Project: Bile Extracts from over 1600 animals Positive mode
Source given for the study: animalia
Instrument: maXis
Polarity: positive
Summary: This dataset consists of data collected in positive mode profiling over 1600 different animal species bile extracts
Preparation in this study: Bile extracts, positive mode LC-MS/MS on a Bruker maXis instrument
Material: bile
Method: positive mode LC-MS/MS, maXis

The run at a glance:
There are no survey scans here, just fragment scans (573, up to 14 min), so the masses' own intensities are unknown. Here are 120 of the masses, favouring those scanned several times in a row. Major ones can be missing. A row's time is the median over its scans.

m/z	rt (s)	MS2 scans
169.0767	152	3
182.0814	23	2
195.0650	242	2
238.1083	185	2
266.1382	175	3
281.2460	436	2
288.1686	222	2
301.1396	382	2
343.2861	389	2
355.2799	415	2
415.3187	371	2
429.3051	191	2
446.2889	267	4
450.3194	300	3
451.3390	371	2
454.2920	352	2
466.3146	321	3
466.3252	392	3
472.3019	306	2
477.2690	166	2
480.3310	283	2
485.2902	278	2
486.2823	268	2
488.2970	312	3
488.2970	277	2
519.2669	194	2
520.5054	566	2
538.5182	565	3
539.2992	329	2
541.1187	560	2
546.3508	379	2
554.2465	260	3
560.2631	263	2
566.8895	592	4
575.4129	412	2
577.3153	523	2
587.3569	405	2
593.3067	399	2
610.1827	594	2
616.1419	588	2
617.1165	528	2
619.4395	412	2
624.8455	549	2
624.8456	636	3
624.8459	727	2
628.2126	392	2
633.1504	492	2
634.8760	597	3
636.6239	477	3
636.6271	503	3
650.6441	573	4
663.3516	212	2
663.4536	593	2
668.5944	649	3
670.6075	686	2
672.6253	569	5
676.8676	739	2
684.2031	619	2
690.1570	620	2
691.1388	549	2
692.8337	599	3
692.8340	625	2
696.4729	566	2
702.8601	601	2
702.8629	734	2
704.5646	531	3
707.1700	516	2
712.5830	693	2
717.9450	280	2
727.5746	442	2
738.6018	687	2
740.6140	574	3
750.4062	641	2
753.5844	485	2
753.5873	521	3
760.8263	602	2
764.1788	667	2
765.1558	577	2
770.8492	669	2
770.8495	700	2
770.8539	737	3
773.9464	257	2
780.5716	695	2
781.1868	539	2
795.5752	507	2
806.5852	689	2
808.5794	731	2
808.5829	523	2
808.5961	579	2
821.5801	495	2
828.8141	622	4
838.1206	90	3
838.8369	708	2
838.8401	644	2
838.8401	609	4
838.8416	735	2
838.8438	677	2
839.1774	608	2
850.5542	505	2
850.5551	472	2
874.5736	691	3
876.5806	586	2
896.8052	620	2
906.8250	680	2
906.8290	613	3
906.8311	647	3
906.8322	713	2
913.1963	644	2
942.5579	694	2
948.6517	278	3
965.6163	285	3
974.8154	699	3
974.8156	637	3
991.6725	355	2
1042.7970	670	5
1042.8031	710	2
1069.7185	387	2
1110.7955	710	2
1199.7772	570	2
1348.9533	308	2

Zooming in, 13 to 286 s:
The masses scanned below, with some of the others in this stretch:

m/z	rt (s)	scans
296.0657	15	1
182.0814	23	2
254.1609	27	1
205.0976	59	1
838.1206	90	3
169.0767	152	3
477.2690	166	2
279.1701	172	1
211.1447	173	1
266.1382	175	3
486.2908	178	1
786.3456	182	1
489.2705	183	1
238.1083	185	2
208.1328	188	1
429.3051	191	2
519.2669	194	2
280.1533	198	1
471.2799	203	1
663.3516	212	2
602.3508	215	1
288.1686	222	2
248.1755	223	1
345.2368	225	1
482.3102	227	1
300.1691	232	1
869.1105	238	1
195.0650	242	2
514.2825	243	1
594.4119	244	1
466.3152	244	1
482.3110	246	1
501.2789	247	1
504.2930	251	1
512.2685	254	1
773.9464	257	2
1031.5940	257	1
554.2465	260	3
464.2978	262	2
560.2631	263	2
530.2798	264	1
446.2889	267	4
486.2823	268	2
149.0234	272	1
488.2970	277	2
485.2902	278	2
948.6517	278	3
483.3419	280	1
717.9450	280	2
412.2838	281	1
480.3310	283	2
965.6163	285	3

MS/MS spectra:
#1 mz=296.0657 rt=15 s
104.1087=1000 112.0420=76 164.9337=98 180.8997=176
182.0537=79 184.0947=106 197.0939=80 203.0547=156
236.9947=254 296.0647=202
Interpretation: Tentative composition C8H20KNO6P+. This scan alone may not settle the call. Much of the strong signal is not assigned to this ion.

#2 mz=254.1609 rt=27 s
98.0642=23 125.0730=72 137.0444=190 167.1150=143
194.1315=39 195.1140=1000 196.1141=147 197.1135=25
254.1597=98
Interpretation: Peaks explained: 195.1140 C10H15N2O2+, 137.0444 C5H5N4O+. Likely formula C11H19N5O2 ([M+H]+, ion C11H20N5O2+). Likely class: Carboxylic acids and derivatives.
Possible structures for C11H19N5O2 [M+H]+ (probability): 51% Verpacamide A, NC(N)=NCCCC1NC(=O)C2CCCN2C1=O; 49% something else

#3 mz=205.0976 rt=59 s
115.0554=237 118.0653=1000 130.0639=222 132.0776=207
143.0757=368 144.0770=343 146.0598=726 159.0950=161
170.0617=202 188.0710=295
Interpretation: [M+H]+ of C11H12N2O2, probably Tryptophan, NC(Cc1c[nH]c2ccccc12)C(=O)O. Likely class: Indoles and derivatives. This scan alone may not settle the call.
Possible structures for C11H12N2O2 [M+H]+ (probability): 79% Tryptophan, NC(Cc1c[nH]c2ccccc12)C(=O)O; 21% something else

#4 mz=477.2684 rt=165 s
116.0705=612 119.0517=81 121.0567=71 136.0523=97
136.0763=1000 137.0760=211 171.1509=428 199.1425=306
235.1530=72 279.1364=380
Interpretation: Assigned product ions: 199.1425 C10H19N2O2+, 136.0763 C8H10NO+, 116.0705 C5H10NO2+. Likely formula C24H36N4O6 ([M+H]+, ion C24H37N4O6+).
Possible structures for C24H36N4O6 [M+H]+ (probability): 22% CC(C)C(N)C(=O)NC(C(=O)NC(Cc1ccc(O)cc1)C(=O)N1CCCC1C(=O)O)C(C)C (in silico); 78% something else

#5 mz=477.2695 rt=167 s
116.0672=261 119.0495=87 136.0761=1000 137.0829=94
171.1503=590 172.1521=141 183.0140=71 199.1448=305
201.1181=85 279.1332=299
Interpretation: Fragment formulas: 171.1503 C9H19N2O+, 136.0761 C8H10NO+. Likely formula C24H36N4O6 ([M+H]+, ion C24H37N4O6+).
Possible structures for C24H36N4O6 [M+H]+ (probability): 22% CC(C)C(N)C(=O)NC(C(=O)NC(Cc1ccc(O)cc1)C(=O)N1CCCC1C(=O)O)C(C)C (in silico); 78% something else

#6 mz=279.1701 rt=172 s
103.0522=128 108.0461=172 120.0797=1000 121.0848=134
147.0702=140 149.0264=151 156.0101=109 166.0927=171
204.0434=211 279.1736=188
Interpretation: Likely formula C15H22N2O3 ([M+H]+, ion C15H23N2O3+).

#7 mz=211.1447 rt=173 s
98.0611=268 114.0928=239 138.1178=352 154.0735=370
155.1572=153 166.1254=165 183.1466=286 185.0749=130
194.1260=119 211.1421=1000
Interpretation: Tentatively Cyclo(proline-leucine), CC(C)CC1NC(=O)C2CCCN2C1=O or a related isomer (C11H18N2O2, [M+H]+).

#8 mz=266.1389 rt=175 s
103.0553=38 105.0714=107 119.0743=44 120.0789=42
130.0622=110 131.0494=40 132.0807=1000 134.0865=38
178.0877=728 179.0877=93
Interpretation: Assigned ions: 132.0807 C9H10N+, 131.0494 C9H7O+. Ion formula C14H20NO4+; adduct and structure open. Likely class: Carboxylic acids and derivatives.

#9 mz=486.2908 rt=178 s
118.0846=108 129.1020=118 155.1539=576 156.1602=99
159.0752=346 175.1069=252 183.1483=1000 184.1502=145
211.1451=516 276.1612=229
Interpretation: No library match. No confident formula. Small ions: 155.1539 C9H19N2+, 118.0846 C5H12NO2+.

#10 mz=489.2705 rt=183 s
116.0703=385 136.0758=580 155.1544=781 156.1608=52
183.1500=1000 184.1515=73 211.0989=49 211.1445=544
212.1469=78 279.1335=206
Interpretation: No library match. No confident formula. Small ions: 155.1544 C9H19N2+, 116.0703 C5H10NO2+.

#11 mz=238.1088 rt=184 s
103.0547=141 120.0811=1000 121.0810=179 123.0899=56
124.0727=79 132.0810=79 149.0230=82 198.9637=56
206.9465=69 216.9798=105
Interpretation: Likely formula C12H15NO4 ([M+H]+, ion C12H16NO4+). This scan alone may not settle the call.
Possible structures for C12H15NO4 [M+H]+ (probability): 19% N-lactoyl-phenylalanine, CC(O)C(=O)NC(Cc1ccccc1)C(=O)O; 81% something else

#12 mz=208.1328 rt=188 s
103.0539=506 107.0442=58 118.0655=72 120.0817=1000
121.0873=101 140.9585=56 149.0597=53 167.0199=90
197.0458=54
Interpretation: Assigned ions: 120.0817 C8H10N+, 103.0539 C8H7+. Ion formula C12H18NO2+; adduct and structure open. Likely class: Carboxylic acids and derivatives.

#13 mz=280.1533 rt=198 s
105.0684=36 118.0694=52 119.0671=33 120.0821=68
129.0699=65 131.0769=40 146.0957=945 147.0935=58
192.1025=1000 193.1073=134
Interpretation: Fragments: 192.1025 C11H14NO2+, 146.0957 C10H12N+, 129.0699 C10H9+. Ion formula C15H22NO4+; adduct and structure open. Likely class: Carboxylic acids and derivatives.

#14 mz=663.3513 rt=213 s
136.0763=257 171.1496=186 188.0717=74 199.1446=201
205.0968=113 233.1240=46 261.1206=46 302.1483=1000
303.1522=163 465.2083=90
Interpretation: Peaks explained: 302.1483 C16H20N3O3+, 199.1446 C10H19N2O2+, 136.0763 C8H10NO+. [M+H]+ of C35H46N6O7; probably Tynorphin, CC(C)C(N)C(=O)NC(C(=O)NC(Cc1ccc(O)cc1)C(=O)N1CCCC1C(=O)NC(Cc1c[nH]c2ccccc12)C(=O)O)C(C)C or a near isomer. Likely class: Polypeptides.

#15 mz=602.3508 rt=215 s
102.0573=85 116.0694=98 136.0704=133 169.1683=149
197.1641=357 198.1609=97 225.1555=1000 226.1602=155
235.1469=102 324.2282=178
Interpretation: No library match. No confident formula. Small ions: 169.1683 C10H21N2+, 116.0694 C5H10NO2+.

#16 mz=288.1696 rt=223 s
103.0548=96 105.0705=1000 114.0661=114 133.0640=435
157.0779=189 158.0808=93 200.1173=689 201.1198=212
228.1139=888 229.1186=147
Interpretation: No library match. Formula candidates: C16H22N3O2+, score 0.73. If right, neutral C16H21N3O2, [M+H]+. If C16H22N3O2+: fragment formulas: 200.1173 C12H14N3+, 133.0640 C9H9O+, 114.0661 C4H8N3O+, 105.0705 C8H9+.

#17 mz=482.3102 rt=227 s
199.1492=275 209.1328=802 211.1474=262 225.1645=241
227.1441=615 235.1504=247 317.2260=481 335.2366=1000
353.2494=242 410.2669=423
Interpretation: Fragments: 410.2669 C26H36NO3+, 335.2366 C24H31O+, 317.2260 C24H29+, 227.1441 C16H19O+, 209.1328 C16H17+, 199.1492 C15H19+. Likely formula C26H43NO7 ([M+H]+, ion C26H44NO7+). Likely class: Steroids and steroid derivatives.
Possible structures for C26H43NO7 [M+H]+ (probability): 6% CC(CCC(=O)NCC(=O)O)C1CCC2C3C(O)CC4C(O)C(O)CCC4(C)C3CC(O)C12C; 5% CC(CCC(=O)NCC(=O)O)C1CCC2C3C(O)C(O)C4CC(O)CCC4(C)C3CC(O)C12C (in silico); 3% CC(CCC(=O)NCC(=O)O)C1CCC2C3C(O)CC4CC(O)CC(O)C4(C)C3CC(O)C12C (in silico); 86% something else

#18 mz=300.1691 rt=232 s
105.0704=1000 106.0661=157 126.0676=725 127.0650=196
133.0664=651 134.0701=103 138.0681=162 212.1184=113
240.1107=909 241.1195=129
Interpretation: Peaks explained: 240.1107 C14H14N3O+, 106.0661 C7H8N+, 105.0704 C8H9+. Tentative composition C17H22N3O2+.

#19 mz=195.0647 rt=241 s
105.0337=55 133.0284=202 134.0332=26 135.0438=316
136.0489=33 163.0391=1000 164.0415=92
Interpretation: Fragments: 163.0391 C9H7O3+, 135.0438 C8H7O2+, 133.0284 C8H5O2+. Likely formula C10H10O4 ([M+H]+, ion C10H11O4+).
Possible structures for C10H10O4 [M+H]+ (probability): 39% Dimethyl phthalate, COC(=O)c1ccccc1C(=O)OC; 61% something else

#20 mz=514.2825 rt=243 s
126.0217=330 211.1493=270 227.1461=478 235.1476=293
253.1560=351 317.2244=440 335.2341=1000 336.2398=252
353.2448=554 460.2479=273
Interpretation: Tentatively 7-oxo-taurodeoxycholate, CC(CCC(=O)NCCS(=O)(=O)O)C1CCC2C3C(=O)CC4CC(O)CCC4(C)C3CC(O)C12C (C26H43NO7S, [M+H]+). Likely class: Steroids and steroid derivatives.
Possible structures for C26H43NO7S [M+H]+ (probability): 67% 7-oxo-taurodeoxycholate, CC(CCC(=O)NCCS(=O)(=O)O)C1CCC2C3C(=O)CC4CC(O)CCC4(C)C3CC(O)C12C; 33% something else

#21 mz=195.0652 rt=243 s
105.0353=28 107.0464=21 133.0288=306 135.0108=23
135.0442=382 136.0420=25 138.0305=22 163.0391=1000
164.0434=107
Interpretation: Fragment formulas: 163.0391 C9H7O3+, 135.0442 C8H7O2+. Likely formula C10H10O4 ([M+H]+, ion C10H11O4+).
Possible structures for C10H10O4 [M+H]+ (probability): 39% Dimethyl phthalate, COC(=O)c1ccccc1C(=O)OC; 61% something else

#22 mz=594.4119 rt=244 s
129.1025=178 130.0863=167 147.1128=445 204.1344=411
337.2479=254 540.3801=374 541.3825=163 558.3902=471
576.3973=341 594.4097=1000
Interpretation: Fragment formulas: 558.3902 C32H52N3O5+, 147.1128 C6H15N2O2+. Tentatively CC(CCC(=O)NCC(=O)NC(CCCCN)C(=O)O)C1CCC2C3C(O)CC4CC(O)CCC4(C)C3CC(O)C12C or a related isomer (C32H55N3O7, [M+H]+). Likely class: Steroids and steroid derivatives.

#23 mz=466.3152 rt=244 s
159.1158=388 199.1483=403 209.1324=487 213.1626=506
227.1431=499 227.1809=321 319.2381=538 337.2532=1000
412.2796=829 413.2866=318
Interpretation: Ion formula C26H44NO6+; adduct and structure open. Likely class: Steroids and steroid derivatives. This scan alone may not settle the call.

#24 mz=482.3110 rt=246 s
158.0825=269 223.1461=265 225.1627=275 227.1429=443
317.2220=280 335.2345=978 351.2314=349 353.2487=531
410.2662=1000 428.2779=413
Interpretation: Peaks explained: 428.2779 C26H38NO4+, 410.2662 C26H36NO3+, 353.2487 C24H33O2+, 351.2314 C24H31O2+, 335.2345 C24H31O+, 227.1429 C16H19O+. Likely formula C26H43NO7 ([M+H]+, ion C26H44NO7+). Likely class: Steroids and steroid derivatives.
Possible structures for C26H43NO7 [M+H]+ (probability): 6% CC(CCC(=O)NCC(=O)O)C1CCC2C3C(O)CC4C(O)C(O)CCC4(C)C3CC(O)C12C; 5% CC(CCC(=O)NCC(=O)O)C1CCC2C3C(O)C(O)C4CC(O)CCC4(C)C3CC(O)C12C (in silico); 3% CC(CCC(=O)NCC(=O)O)C1CCC2C3C(O)CC4CC(O)CC(O)C4(C)C3CC(O)C12C (in silico); 86% something else

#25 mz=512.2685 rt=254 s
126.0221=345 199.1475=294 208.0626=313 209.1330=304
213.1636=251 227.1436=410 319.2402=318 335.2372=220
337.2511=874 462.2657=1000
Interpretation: Tentative composition C26H42NO7S+.

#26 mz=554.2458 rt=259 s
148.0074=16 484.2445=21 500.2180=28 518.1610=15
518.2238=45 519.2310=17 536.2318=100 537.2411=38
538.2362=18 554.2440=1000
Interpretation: Tentative composition C29H36N3O8+. This scan alone may not settle the call.

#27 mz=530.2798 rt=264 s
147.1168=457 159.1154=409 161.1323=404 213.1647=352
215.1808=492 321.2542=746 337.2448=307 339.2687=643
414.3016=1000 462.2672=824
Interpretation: Fragments: 414.3016 C23H44NO3S+, 321.2542 C24H33+, 159.1154 C12H15+, 147.1168 C11H15+. Tentatively glycodeoxycholic acid 3-sulfate, CC(CCC(=O)NCC(=O)O)C1CCC2C3CCC4CC(OS(=O)(=O)O)CCC4(C)C3CC(O)C12C (C26H43NO8S, [M+H]+). Likely class: Steroids and steroid derivatives.
Possible structures for C26H43NO8S [M+H]+ (probability): 53% glycodeoxycholic acid 3-sulfate, CC(CCC(=O)NCC(=O)O)C1CCC2C3CCC4CC(OS(=O)(=O)O)CCC4(C)C3CC(O)C12C; 9% CC(CCC(=O)NCC(=O)O)C1CCC2C3C(O)CC4CC(OS(=O)(=O)O)CCC4(C)C3CCC12C; 5% glycochenodeoxycholic acid 7-sulfate, CC(CCC(=O)NCC(=O)O)C1CCC2C3C(OS(=O)(=O)O)CC4CC(O)CCC4(C)C3CCC12C; 33% something else

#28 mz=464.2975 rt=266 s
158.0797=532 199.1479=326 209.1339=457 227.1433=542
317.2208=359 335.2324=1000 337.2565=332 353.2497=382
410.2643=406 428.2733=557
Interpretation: Peaks explained: 227.1433 C16H19O+, 158.0797 C7H12NO3+. Likely formula C26H41NO6 ([M+H]+, ion C26H42NO6+). Likely class: Steroids and steroid derivatives.
Possible structures for C26H41NO6 [M+H]+ (probability): 16% CC(CCC(=O)NCC(=O)O)C1CCC2C3C(O)CC4CC(=O)CCC4(C)C3CC(O)C12C (in silico); 84% something else

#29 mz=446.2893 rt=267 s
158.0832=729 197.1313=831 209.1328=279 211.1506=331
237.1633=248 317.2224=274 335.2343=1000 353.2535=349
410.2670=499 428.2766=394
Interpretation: Assigned ions: 428.2766 C26H38NO4+, 410.2670 C26H36NO3+, 335.2343 C24H31O+, 237.1633 C18H21+, 209.1328 C16H17+, 197.1313 C15H17+. Ion formula C26H40NO5+; adduct and structure open. Likely class: Steroids and steroid derivatives.

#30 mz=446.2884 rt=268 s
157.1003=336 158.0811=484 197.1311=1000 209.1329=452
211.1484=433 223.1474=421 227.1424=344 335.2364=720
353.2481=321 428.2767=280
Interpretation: Peaks explained: 335.2364 C24H31O+, 197.1311 C15H17+. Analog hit: glycohyocholic acid | CC(CCC(=O)NCC(=O)O)C1CCC2C3C(O)C(O)C4CC(O)CCC4(C)C3CCC12C | [M+H-H2O]+ | delta -2.0157 | -H2. That gives C26H40NO5+. Treat the relationship as a lead only.

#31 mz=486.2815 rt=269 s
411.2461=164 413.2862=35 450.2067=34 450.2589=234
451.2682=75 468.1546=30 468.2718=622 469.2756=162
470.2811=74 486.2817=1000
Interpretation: Likely formula C26H41NO6 ([M+Na]+, ion C26H41NNaO6+). Likely class: Steroids and steroid derivatives. This scan alone may not settle the call.

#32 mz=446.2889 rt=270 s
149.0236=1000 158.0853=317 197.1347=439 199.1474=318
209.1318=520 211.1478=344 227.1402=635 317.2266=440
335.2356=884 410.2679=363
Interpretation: Assigned product ions: 335.2356 C24H31O+, 149.0236 C8H5O3+. Ion formula C26H40NO5+; adduct and structure open. Likely class: Steroids and steroid derivatives.

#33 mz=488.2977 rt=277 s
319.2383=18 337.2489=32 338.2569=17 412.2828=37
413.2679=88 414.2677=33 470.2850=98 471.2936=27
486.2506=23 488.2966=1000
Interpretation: Peaks explained: 470.2850 C26H41NNaO5+, 337.2489 C22H34NaO+. Ion formula C26H43NNaO6+; adduct and structure open. Likely class: Steroids and steroid derivatives.

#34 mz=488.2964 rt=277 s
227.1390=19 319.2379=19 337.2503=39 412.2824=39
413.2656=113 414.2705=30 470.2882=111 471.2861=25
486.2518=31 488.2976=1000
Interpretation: Fragments: 470.2882 C26H41NNaO5+, 227.1390 C14H20NaO+. Ion formula C26H43NNaO6+; adduct and structure open. Likely class: Steroids and steroid derivatives.

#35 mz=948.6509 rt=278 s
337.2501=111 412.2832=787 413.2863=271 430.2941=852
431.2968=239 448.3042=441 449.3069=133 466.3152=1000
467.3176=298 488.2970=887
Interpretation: Tentative composition C52H90N3O12+. Another ion of the same compound would help confirm this.

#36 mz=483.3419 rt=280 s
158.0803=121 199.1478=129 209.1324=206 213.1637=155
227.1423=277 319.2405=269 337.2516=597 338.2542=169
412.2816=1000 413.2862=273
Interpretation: Peaks explained: 412.2816 C26H38NO3+, 337.2516 C24H33O+, 227.1423 C16H19O+. Putatively glycocholic acid (C26H43NO6, [M+NH4]+): CC(CCC(=O)NCC(=O)O)C1CCC2C3C(O)CC4CC(O)CCC4(C)C3CC(O)C12C. (Steroids and steroid derivatives)

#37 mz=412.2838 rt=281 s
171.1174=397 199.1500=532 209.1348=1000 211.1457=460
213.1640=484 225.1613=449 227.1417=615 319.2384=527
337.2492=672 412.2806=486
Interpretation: Assigned product ions: 337.2492 C24H33O+, 227.1417 C16H19O+, 213.1640 C16H21+. Likely formula C26H41NO5 ([M+H-2H2O]+, ion C26H38NO3+). Likely class: Steroids and steroid derivatives.

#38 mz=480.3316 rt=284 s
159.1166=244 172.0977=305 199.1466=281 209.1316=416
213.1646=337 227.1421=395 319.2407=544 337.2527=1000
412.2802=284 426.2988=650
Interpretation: Fragments: 426.2988 C27H40NO3+, 337.2527 C24H33O+, 319.2407 C24H31+, 227.1421 C16H19O+, 213.1646 C16H21+, 209.1316 C16H17+. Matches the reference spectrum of Ala-CA. Formula C27H45NO6, ion [M+H]+, structure CC(NC(=O)CCC(C)C1CCC2C3C(O)CC4CC(O)CCC4(C)C3CC(O)C12C)C(=O)O.

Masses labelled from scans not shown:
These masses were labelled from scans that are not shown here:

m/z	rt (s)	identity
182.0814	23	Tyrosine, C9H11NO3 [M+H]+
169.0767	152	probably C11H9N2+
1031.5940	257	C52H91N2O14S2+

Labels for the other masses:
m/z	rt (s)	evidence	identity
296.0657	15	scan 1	tentatively C8H20KNO6P+ (the spectrum may be mixed)
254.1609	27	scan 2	probably C11H19N5O2 [M+H]+
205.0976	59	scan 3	likely Tryptophan, C11H12N2O2 [M+H]+
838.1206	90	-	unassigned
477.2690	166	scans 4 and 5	probably C24H36N4O6 [M+H]+
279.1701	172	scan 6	probably C15H22N2O3 [M+H]+
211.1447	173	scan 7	tentatively Cyclo(proline-leucine) or an isomer, C11H18N2O2 [M+H]+
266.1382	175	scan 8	C14H20NO4+
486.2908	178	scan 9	unassigned
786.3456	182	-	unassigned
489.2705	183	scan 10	unassigned
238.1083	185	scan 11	probably C12H15NO4 [M+H]+
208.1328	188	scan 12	C12H18NO2+
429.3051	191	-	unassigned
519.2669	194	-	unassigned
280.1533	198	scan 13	C15H22NO4+
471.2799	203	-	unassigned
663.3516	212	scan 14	likely Tynorphin or an isomer, C35H46N6O7 [M+H]+
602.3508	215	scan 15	unassigned
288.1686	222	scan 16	unassigned
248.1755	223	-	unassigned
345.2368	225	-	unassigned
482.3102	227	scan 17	probably C26H43NO7 [M+H]+
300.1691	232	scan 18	tentatively C17H22N3O2+
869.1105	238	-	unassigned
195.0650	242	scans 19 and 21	probably C10H10O4 [M+H]+
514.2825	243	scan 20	tentatively 7-oxo-taurodeoxycholate, C26H43NO7S [M+H]+
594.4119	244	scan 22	tentatively CC(CCC(=O)NCC(=O)NC(CCCCN)C(=O)O)C1CCC2C3C(O)CC4CC(O)CCC4(C)C3CC(O)C12C or an isomer, C32H55N3O7 [M+H]+
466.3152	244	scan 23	probably C26H44NO6+
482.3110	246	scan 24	probably C26H43NO7 [M+H]+
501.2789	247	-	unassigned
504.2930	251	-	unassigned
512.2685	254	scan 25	tentatively C26H42NO7S+
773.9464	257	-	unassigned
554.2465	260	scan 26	tentatively C29H36N3O8+
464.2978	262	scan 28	probably C26H41NO6 [M+H]+
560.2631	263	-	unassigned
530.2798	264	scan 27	tentatively glycodeoxycholic acid 3-sulfate, C26H43NO8S [M+H]+
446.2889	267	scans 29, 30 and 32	C26H40NO5+
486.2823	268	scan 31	probably C26H41NO6 [M+Na]+
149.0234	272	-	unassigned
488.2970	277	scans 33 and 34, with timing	probably [M+Na]+ of the molecule that gives 483.3419 (putatively glycocholic acid)
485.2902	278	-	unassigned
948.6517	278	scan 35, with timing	probably [2M+NH4]+ of the molecule that gives 483.3419 (putatively glycocholic acid)
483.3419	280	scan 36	putatively glycocholic acid, C26H43NO6 [M+NH4]+
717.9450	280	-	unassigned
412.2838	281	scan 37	probably C26H41NO5 [M+H-2H2O]+
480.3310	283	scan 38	putatively Ala-CA, C27H45NO6 [M+H]+
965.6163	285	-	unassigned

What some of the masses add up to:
- At 280 s, 3 masses probably come from one molecule, putatively glycocholic acid (C26H43NO6): 483.3419 [M+NH4]+, 488.2970 [M+Na]+ and 948.6517 [2M+NH4]+.